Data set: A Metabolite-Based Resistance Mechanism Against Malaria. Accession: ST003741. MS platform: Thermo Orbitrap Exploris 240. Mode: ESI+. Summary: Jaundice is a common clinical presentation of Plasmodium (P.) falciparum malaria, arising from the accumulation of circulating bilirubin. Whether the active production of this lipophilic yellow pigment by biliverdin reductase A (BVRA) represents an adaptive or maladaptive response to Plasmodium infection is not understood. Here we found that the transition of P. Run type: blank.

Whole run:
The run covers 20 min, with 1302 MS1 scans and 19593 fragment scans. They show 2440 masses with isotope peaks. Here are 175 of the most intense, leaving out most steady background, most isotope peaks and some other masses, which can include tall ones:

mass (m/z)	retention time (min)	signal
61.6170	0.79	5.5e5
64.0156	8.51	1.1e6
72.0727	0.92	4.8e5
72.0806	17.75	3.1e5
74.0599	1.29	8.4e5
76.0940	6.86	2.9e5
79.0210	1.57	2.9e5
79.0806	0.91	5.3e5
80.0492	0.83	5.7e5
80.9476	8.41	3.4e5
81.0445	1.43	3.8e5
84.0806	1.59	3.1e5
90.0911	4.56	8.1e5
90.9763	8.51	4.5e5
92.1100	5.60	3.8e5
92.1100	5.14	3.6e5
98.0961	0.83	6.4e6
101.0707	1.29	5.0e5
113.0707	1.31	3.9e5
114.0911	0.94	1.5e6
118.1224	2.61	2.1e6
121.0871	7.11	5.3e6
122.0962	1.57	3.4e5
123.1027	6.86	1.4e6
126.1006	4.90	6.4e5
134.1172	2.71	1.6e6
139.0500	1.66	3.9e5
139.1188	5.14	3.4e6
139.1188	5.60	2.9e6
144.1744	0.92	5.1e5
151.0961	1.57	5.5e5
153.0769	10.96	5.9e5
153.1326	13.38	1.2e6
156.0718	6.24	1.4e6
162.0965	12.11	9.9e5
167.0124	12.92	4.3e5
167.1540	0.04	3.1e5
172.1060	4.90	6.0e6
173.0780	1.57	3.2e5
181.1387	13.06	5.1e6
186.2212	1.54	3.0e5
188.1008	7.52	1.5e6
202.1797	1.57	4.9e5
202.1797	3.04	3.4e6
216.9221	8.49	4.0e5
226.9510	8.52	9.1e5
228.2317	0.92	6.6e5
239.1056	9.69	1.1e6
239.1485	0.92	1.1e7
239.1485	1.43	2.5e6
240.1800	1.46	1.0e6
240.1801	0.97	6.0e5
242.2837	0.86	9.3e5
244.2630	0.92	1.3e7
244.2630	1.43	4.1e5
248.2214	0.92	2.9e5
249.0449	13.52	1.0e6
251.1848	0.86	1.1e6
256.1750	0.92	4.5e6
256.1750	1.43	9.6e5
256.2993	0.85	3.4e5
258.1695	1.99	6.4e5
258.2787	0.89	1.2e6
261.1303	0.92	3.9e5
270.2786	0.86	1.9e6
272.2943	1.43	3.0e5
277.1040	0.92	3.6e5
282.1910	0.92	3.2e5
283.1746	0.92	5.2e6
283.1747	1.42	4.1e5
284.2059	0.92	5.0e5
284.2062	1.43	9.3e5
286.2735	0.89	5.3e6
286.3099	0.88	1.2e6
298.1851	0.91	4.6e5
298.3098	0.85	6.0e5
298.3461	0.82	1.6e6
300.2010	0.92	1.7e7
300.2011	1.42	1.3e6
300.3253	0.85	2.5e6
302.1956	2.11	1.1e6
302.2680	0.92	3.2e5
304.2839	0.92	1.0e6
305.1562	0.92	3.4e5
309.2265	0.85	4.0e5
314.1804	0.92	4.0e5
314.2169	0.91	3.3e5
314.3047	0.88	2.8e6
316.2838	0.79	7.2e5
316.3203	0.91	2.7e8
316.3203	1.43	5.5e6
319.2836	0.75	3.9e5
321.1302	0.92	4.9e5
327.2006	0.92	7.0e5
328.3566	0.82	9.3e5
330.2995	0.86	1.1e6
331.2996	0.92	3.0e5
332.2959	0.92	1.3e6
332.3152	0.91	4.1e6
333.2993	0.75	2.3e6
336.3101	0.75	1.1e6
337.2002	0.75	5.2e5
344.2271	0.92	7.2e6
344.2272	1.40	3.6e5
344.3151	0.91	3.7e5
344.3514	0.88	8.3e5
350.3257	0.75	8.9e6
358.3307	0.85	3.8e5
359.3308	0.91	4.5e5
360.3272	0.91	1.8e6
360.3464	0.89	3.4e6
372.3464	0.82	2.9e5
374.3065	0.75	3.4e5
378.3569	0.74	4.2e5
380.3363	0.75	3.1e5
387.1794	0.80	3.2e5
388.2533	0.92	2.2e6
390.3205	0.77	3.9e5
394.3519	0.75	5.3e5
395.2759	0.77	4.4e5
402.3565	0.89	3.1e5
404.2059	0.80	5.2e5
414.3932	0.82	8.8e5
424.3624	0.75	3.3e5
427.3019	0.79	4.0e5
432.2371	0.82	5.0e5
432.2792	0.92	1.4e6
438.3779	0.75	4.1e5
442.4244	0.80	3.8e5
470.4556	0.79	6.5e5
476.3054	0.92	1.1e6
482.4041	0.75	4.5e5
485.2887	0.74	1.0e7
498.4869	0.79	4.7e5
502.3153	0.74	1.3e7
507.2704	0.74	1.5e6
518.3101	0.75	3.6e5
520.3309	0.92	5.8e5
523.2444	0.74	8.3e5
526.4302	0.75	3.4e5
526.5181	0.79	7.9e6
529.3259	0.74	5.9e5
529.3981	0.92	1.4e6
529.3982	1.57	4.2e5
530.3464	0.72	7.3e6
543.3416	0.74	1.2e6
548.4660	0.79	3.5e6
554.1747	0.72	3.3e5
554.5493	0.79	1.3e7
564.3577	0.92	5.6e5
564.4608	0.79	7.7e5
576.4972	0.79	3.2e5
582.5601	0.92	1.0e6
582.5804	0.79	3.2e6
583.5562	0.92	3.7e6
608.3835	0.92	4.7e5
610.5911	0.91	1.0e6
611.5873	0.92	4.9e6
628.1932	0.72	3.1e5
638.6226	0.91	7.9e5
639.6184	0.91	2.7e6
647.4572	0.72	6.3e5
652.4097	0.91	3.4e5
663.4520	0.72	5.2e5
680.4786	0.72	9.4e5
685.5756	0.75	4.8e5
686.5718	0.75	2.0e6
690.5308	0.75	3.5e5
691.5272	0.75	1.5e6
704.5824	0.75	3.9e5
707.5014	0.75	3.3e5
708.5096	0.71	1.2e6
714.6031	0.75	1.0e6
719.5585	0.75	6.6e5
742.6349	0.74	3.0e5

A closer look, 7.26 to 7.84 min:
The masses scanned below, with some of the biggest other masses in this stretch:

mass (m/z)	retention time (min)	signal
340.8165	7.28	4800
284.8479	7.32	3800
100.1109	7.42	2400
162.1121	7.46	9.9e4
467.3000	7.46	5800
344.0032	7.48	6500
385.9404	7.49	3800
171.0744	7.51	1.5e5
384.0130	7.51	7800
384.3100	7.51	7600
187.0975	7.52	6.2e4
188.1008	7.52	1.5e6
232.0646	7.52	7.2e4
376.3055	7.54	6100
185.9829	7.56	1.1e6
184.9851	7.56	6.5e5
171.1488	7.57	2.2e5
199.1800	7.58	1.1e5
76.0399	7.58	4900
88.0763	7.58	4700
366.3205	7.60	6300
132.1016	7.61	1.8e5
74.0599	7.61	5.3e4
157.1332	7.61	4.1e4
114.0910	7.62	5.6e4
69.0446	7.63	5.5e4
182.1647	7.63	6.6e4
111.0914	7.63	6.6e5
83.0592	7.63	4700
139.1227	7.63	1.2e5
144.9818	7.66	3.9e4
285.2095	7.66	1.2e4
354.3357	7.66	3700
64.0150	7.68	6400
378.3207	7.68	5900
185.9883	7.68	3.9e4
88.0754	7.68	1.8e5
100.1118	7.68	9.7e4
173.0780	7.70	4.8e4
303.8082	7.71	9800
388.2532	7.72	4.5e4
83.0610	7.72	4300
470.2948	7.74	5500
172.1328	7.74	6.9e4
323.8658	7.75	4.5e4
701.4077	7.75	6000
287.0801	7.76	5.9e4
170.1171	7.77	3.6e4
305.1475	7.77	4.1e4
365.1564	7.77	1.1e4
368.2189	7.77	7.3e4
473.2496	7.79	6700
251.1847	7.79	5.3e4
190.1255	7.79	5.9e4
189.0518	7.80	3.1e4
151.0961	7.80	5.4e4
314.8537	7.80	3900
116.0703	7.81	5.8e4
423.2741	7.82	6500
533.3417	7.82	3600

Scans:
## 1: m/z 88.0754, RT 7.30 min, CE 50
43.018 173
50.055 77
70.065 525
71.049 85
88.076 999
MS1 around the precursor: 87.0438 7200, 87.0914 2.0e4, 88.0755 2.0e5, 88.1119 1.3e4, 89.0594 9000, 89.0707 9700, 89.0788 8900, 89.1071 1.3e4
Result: C4H10NO+; most likely C4H9NO as [M+H]+. No structure assigned.
Assigned peaks:
  43.018 = C2H3O+ (C2H7N lost)
  70.065 = C4H8N+ (H2O lost)
  71.049 = C4H7O+ (NH3 lost)
  88.076 = C4H10NO+ (precursor)
Structure candidates for C4H9NO [M+H]+, most likely first:
  3-aminobutan-2-one, CC(=O)C(C)N, p=12%
  4-iminobutan-2-ol, CC(O)CC=N, p=3%
  other, p=85%

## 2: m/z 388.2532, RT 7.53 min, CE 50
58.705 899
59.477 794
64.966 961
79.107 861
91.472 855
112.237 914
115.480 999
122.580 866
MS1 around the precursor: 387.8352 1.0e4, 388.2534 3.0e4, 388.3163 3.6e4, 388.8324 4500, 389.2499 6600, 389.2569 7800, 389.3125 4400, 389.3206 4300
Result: Best ion formula, uncertain: C16H38NO9+. A better scan would help confirm this. Much of the strong signal is not assigned to this ion. The spectrum may be mixed.

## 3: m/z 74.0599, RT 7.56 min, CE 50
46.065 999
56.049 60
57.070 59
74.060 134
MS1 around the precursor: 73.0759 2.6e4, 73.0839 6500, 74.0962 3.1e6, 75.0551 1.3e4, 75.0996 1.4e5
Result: C3H8NO+; most likely C3H7NO as [M+H]+. No structure assigned. The spectrum may be mixed.
Assigned peaks:
  46.065 = C2H8N+ (CO lost)
  56.049 = C3H6N+ (H2O lost)
  74.060 = C3H8NO+ (precursor)
Structure candidates for C3H7NO [M+H]+, most likely first:
  Dimethylformamide, CN(C)C=O, p=49%
  N-Methylacetamide, CNC(C)=O, p=11%
  other, p=40%

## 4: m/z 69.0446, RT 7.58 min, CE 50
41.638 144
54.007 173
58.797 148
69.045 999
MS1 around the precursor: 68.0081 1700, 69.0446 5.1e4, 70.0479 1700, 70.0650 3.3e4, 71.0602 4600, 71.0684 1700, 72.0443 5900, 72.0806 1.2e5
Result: Ion formula C3H5N2+; adduct and structure open. Possibly formed in the source.

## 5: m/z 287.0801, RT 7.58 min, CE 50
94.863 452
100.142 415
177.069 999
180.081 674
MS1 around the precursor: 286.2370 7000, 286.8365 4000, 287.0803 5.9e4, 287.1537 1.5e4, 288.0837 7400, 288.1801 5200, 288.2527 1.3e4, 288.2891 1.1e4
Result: Best ion formula, uncertain: C9H21O6P2+. A better scan would help confirm this. Much of the strong signal is not assigned to this ion.

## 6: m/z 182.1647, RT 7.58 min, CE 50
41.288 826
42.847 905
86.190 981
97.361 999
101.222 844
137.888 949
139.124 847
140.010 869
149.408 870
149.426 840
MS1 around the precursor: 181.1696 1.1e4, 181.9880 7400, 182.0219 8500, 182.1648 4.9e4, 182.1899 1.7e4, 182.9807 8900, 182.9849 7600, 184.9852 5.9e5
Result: Ion formula C10H20N3+; adduct and structure open. A better scan would help confirm this. Much of the strong signal is not assigned to this ion. The spectrum may be mixed.

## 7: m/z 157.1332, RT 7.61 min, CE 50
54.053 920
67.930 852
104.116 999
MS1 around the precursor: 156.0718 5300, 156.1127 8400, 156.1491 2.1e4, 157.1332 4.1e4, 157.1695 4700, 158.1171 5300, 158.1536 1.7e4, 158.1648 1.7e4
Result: Best ion formula, uncertain: C8H17N2O+. A better scan would help confirm this. Much of the strong signal is not assigned to this ion.

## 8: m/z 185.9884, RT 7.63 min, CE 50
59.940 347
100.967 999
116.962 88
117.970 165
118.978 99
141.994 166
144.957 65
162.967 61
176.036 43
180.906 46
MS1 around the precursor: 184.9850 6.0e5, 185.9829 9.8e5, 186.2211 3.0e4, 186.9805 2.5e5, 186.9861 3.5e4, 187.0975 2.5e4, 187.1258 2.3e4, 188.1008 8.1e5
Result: Likely inorganic or metal-containing ion. The spectrum may be mixed.

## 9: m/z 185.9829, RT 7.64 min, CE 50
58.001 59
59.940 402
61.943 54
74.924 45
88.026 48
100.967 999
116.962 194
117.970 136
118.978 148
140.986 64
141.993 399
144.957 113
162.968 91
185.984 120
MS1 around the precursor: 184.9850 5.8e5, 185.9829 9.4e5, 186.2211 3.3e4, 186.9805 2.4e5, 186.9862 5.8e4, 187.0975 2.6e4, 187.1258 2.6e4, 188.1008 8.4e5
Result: Likely inorganic or metal-containing ion.

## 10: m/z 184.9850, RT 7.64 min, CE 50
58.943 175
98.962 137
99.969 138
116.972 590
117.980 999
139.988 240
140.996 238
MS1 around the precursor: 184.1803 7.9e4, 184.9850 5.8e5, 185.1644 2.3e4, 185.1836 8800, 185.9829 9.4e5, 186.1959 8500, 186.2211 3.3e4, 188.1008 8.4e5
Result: Likely inorganic or metal-containing ion.

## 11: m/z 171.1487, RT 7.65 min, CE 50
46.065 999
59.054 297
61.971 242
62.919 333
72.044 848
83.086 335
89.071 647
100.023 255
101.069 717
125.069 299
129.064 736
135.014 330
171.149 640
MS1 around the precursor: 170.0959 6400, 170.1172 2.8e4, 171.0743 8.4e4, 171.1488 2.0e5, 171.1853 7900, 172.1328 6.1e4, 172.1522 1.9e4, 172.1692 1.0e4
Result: C9H19N2O+; most likely C9H18N2O as [M+H]+. No structure assigned.

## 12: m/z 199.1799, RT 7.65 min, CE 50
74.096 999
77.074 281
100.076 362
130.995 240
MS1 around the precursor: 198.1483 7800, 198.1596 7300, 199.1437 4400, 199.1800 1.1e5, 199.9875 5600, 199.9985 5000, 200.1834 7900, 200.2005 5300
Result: C11H23N2O+; most likely C11H22N2O as [M+H]+. No structure assigned. A better scan would help confirm this.
Assigned peaks:
  74.096 = C4H12N+ (C7H11NO lost)
  100.076 = C5H10NO+ (C6H13N lost)
Structure candidates for C11H22N2O [M+H]+, most likely first:
  3-cyclohexyl-1,1-diethylurea, CCN(CC)C(=O)NC1CCCCC1, p=23%
  other, p=77%

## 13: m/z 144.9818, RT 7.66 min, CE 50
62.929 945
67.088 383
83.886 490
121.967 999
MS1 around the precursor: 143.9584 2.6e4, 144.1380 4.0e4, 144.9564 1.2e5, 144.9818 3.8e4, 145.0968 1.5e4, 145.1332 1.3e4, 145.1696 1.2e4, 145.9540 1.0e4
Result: Likely inorganic or metal-containing ion. The spectrum may be mixed.

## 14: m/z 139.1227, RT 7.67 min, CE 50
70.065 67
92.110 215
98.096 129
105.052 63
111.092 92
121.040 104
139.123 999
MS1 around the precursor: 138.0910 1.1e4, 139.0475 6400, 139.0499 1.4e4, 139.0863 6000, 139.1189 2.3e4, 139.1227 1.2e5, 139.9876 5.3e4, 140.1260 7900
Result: Ion formula C8H15N2+; adduct and structure open.

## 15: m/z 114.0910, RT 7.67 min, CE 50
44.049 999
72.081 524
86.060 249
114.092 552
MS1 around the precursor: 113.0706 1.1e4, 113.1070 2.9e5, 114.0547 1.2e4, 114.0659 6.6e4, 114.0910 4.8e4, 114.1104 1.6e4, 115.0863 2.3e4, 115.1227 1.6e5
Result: C6H12NO+; most likely C6H11NO as [M+H]+. No structure assigned. The spectrum may be mixed.
Assigned peaks:
  44.049 = C2H6N+ (C4H6O lost)
  72.081 = C4H10N+ (C2H2O lost)
  86.060 = C4H8NO+ (C2H4 lost)
  114.092 = C6H12NO+ (precursor)
Structure candidates, most likely first:
  N-acetylpyrrolidine, CC(=O)N1CCCC1 as [M+H]+, p=5%
  N-ethyl-N-(2-hydroxyethyl)acetamide, CCN(CCO)C(C)=O as [M+H-H2O]+ (in silico), p=5%
  other, p=90%

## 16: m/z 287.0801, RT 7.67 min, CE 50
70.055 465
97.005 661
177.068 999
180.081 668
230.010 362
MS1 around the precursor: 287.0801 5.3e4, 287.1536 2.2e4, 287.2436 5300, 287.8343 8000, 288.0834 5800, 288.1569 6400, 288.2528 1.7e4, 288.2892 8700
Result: Best ion formula, uncertain: C9H21O6P2+. A better scan would help confirm this.
Assigned peaks:
  97.005 = CH6O3P+ (C8H15O3P lost)
  177.068 = C7H14O3P+ (C2H7O3P lost)
Structure candidates for C9H20O6P2 [M+H]+, most likely first:
  CCC1(COP(C)(=O)OC)COP(C)(=O)OC1, p=28%
  other, p=72%

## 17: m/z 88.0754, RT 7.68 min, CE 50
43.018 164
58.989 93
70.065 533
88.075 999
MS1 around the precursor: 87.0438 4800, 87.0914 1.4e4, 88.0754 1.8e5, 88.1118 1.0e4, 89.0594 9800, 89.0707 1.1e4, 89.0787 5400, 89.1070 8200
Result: C4H10NO+; most likely C4H9NO as [M+H]+. No structure assigned.
Assigned peaks:
  43.018 = C2H3O+ (C2H7N lost)
  70.065 = C4H8N+ (H2O lost)
  88.075 = C4H10NO+ (precursor)
Structure candidates for C4H9NO [M+H]+, most likely first:
  2-(1-Aziridinyl)ethanol, OCCN1CC1, p=14%
  other, p=86%

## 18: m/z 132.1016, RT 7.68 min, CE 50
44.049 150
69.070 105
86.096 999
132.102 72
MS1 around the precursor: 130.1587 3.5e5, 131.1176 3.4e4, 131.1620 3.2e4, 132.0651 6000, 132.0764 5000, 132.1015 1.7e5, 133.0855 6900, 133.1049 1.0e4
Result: Likely Leucine, CC(C)CC(N)C(=O)O or a close isomer (C6H13NO2, [M+H]+).
Assigned peaks:
  44.049 = C2H6N+ (C4H8O2 lost)
  69.070 = C5H9+ (CH5NO2 lost)
  86.096 = C5H12N+ (CH2O2 lost)
  132.102 = C6H14NO2+ (precursor)

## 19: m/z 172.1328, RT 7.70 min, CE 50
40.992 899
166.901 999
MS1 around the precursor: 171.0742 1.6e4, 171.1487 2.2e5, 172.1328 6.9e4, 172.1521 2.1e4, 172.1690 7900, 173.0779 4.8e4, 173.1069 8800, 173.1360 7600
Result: Ion formula C9H18NO2+; adduct and structure open. A better scan would help confirm this. Much of the strong signal is not assigned to this ion.

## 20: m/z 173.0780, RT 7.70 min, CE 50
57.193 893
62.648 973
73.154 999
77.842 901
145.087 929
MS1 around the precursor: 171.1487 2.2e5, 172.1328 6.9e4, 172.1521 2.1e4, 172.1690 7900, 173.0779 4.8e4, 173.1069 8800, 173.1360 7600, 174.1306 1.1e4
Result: Ion formula C6H14NaO4+; adduct and structure open. This ion alone may not settle the call. Much of the strong signal is not assigned to this ion.

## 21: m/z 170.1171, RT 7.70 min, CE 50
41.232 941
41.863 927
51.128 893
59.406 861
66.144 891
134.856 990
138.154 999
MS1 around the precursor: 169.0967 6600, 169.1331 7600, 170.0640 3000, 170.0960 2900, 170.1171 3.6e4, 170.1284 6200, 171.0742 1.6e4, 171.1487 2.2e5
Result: Best ion formula, uncertain: C9H16NO2+. A better scan would help confirm this. Much of the strong signal is not assigned to this ion.

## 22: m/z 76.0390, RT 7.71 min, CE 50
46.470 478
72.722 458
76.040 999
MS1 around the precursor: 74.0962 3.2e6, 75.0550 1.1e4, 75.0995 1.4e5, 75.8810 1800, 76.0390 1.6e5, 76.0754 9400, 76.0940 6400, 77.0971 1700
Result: Best ion formula, uncertain: C2H6NO2+. A better scan would help confirm this.

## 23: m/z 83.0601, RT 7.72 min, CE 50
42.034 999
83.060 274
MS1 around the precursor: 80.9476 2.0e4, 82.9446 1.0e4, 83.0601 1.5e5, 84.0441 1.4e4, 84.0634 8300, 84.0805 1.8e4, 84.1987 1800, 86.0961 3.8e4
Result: Ion formula C4H7N2+; adduct and structure open. A better scan would help confirm this.
Assigned peaks:
  42.034 = C2H4N+ (C2H3N lost)
  83.060 = C4H7N2+ (precursor)

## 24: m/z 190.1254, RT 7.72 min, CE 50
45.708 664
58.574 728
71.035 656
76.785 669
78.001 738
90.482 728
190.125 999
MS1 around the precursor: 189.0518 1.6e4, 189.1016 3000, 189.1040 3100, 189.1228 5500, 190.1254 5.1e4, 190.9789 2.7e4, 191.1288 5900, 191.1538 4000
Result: Ion formula C9H20NOS+; adduct and structure open. A better scan would help confirm this. Much of the strong signal is not assigned to this ion.

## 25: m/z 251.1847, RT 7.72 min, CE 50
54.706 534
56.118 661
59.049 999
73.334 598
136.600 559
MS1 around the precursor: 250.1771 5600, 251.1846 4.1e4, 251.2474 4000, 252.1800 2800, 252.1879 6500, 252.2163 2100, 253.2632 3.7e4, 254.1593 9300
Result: Best ion formula, uncertain: C12H27O5+. A better scan would help confirm this. Much of the strong signal is not assigned to this ion.

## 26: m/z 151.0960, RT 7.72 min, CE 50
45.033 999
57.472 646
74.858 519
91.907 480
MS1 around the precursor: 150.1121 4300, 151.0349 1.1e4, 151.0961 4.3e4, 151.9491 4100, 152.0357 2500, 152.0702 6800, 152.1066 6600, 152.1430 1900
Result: Ion formula C6H15O4+; adduct and structure open. Much of the strong signal is not assigned to this ion.

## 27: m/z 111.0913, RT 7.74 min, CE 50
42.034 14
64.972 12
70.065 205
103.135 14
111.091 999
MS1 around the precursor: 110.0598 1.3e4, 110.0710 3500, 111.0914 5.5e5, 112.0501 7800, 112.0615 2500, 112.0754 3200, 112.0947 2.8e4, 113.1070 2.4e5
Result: Ion formula C6H11N2+; adduct and structure open.
Assigned peaks:
  42.034 = C2H4N+ (C4H7N lost)
  70.065 = C4H8N+ (C2H3N lost)
  111.091 = C6H11N2+ (precursor)

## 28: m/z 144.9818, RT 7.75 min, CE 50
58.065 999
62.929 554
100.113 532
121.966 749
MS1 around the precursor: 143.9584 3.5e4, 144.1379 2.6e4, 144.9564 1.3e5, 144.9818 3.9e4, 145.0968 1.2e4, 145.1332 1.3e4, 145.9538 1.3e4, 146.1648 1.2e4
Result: Likely inorganic or metal-containing ion. A better scan would help confirm this. The spectrum may be mixed.

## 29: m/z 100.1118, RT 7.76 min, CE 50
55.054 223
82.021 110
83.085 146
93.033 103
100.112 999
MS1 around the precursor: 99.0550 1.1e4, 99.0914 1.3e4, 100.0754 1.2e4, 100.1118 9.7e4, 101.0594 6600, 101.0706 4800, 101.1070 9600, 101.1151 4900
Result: Ion formula C6H14N+; adduct and structure open.
Assigned peaks:
  55.054 = C4H7+ (C2H7N lost)
  83.085 = C6H11+ (NH3 lost)
  100.112 = C6H14N+ (precursor)

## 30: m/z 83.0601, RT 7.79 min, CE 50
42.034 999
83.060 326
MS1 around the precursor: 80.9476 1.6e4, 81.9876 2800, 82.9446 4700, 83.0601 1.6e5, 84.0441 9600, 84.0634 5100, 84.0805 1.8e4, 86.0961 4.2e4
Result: Ion formula C4H7N2+; adduct and structure open. A better scan would help confirm this.
Assigned peaks:
  42.034 = C2H4N+ (C2H3N lost)
  83.060 = C4H7N2+ (precursor)

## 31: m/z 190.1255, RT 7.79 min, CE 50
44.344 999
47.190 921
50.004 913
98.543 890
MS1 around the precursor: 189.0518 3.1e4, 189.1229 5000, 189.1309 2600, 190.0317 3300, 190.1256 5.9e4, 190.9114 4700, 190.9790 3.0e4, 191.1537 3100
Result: Ion formula C9H20NOS+; adduct and structure open. A better scan would help confirm this. Much of the strong signal is not assigned to this ion.

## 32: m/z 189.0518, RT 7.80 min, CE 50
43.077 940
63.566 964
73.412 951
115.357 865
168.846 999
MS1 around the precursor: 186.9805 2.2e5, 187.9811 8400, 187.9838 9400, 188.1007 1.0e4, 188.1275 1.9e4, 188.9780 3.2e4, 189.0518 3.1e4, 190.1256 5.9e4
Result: Best ion formula, uncertain: C6H14KO4+. This ion alone may not settle the call. Much of the strong signal is not assigned to this ion. The spectrum may be mixed.

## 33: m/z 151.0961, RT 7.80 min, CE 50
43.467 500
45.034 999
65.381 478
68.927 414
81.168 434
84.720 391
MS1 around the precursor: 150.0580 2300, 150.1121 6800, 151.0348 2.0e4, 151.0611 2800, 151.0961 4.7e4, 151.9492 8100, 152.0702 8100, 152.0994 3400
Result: Ion formula C6H15O4+; adduct and structure open. Much of the strong signal is not assigned to this ion.

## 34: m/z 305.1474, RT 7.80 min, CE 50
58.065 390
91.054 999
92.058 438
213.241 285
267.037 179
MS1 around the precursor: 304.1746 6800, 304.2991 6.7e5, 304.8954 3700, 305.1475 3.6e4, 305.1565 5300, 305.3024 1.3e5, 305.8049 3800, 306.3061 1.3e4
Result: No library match. Formula: undetermined. The spectrum may be mixed.

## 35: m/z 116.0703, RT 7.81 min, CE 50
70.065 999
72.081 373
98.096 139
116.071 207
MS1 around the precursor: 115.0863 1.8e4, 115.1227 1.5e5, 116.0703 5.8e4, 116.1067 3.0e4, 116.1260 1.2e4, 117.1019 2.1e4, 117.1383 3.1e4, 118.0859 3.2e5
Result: Best structure, with high confidence: Proline, O=C(O)C1CCCN1 (C5H9NO2, [M+H]+). Class: Carboxylic acids and derivatives.
Assigned peaks:
  70.065 = C4H8N+ pyrrolinium (proline/pyrrolidine immonium)
  72.081 = C4H10N+ (CO2 lost)
  116.071 = C5H10NO2+ (precursor)
Structure candidates for C5H9NO2 [M+H]+, most likely first:
  Proline, O=C(O)C1CCCN1, p=95%
  other, p=5%

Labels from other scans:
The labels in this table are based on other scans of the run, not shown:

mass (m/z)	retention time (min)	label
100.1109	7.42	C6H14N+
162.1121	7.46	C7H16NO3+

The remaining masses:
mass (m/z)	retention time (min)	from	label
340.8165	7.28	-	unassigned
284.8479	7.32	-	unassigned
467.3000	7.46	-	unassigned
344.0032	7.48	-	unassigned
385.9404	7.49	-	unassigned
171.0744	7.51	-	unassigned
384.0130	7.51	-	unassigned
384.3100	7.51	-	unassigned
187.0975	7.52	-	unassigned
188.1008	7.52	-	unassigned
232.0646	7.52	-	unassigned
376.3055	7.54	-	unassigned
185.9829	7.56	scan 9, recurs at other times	probably an inorganic or metal-containing ion (perhaps background, or a peak's tail)
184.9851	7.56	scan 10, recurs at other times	probably an inorganic or metal-containing ion (perhaps background, or a peak's tail)
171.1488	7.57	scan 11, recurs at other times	probably C9H18N2O [M+H]+ (perhaps background, or a peak's tail)
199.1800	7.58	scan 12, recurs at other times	probably C11H22N2O [M+H]+ (perhaps background, or a peak's tail)
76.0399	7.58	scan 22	tentatively C2H6NO2+
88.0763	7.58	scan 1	probably C4H9NO [M+H]+
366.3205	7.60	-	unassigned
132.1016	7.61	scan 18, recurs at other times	likely Leucine or an isomer, C6H13NO2 [M+H]+ (perhaps background, or a peak's tail)
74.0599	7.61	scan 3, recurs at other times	probably C3H7NO [M+H]+ (the spectrum may be mixed) (perhaps background, or a peak's tail)
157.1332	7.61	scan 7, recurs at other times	tentatively C8H17N2O+ (the spectrum may be mixed) (perhaps background, or a peak's tail)
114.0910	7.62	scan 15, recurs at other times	probably C6H11NO [M+H]+ (the spectrum may be mixed) (perhaps background, or a peak's tail)
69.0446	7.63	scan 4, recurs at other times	probably C3H5N2+ (perhaps background, or a peak's tail)
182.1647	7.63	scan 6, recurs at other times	probably C10H20N3+ (the spectrum may be mixed) (perhaps background, or a peak's tail)
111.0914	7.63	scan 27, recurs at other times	C6H11N2+ (perhaps background, or a peak's tail)
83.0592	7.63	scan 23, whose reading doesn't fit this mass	unassigned
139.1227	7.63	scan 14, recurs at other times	probably C8H15N2+ (perhaps background, or a peak's tail)
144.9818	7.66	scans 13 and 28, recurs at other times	probably an inorganic or metal-containing ion (perhaps background, or a peak's tail)
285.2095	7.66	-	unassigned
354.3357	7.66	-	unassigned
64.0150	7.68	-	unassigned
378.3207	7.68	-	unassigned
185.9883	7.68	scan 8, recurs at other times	probably an inorganic or metal-containing ion (perhaps background, or a peak's tail)
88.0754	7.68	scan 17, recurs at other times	probably C4H9NO [M+H]+ (perhaps background, or a peak's tail)
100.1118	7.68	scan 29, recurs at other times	C6H14N+ (perhaps background, or a peak's tail)
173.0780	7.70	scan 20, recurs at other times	probably C6H14NaO4+ (the spectrum may be mixed) (perhaps background, or a peak's tail)
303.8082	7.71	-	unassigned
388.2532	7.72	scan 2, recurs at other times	tentatively C16H38NO9+ (the spectrum may be mixed) (perhaps background, or a peak's tail)
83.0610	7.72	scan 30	probably C4H7N2+
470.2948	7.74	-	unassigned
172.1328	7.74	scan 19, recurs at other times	probably C9H18NO2+ (the spectrum may be mixed) (perhaps background, or a peak's tail)
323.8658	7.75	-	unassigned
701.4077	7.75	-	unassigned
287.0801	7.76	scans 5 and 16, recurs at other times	tentatively C9H21O6P2+ (the spectrum may be mixed) (perhaps background, or a peak's tail)
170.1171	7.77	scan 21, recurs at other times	tentatively C9H16NO2+ (the spectrum may be mixed) (perhaps background, or a peak's tail)
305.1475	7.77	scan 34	unassigned
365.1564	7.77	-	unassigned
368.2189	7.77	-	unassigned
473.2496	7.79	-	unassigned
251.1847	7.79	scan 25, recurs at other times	tentatively C12H27O5+ (the spectrum may be mixed) (perhaps background, or a peak's tail)
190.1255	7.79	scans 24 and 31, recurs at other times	probably C9H20NOS+ (the spectrum may be mixed) (perhaps background, or a peak's tail)
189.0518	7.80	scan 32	tentatively C6H14KO4+ (the spectrum may be mixed)
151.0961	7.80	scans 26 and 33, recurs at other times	probably C6H15O4+ (the spectrum may be mixed) (perhaps background, or a peak's tail)
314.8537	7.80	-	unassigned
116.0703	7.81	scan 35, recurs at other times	Proline, C5H9NO2 [M+H]+ (perhaps background, or a peak's tail)
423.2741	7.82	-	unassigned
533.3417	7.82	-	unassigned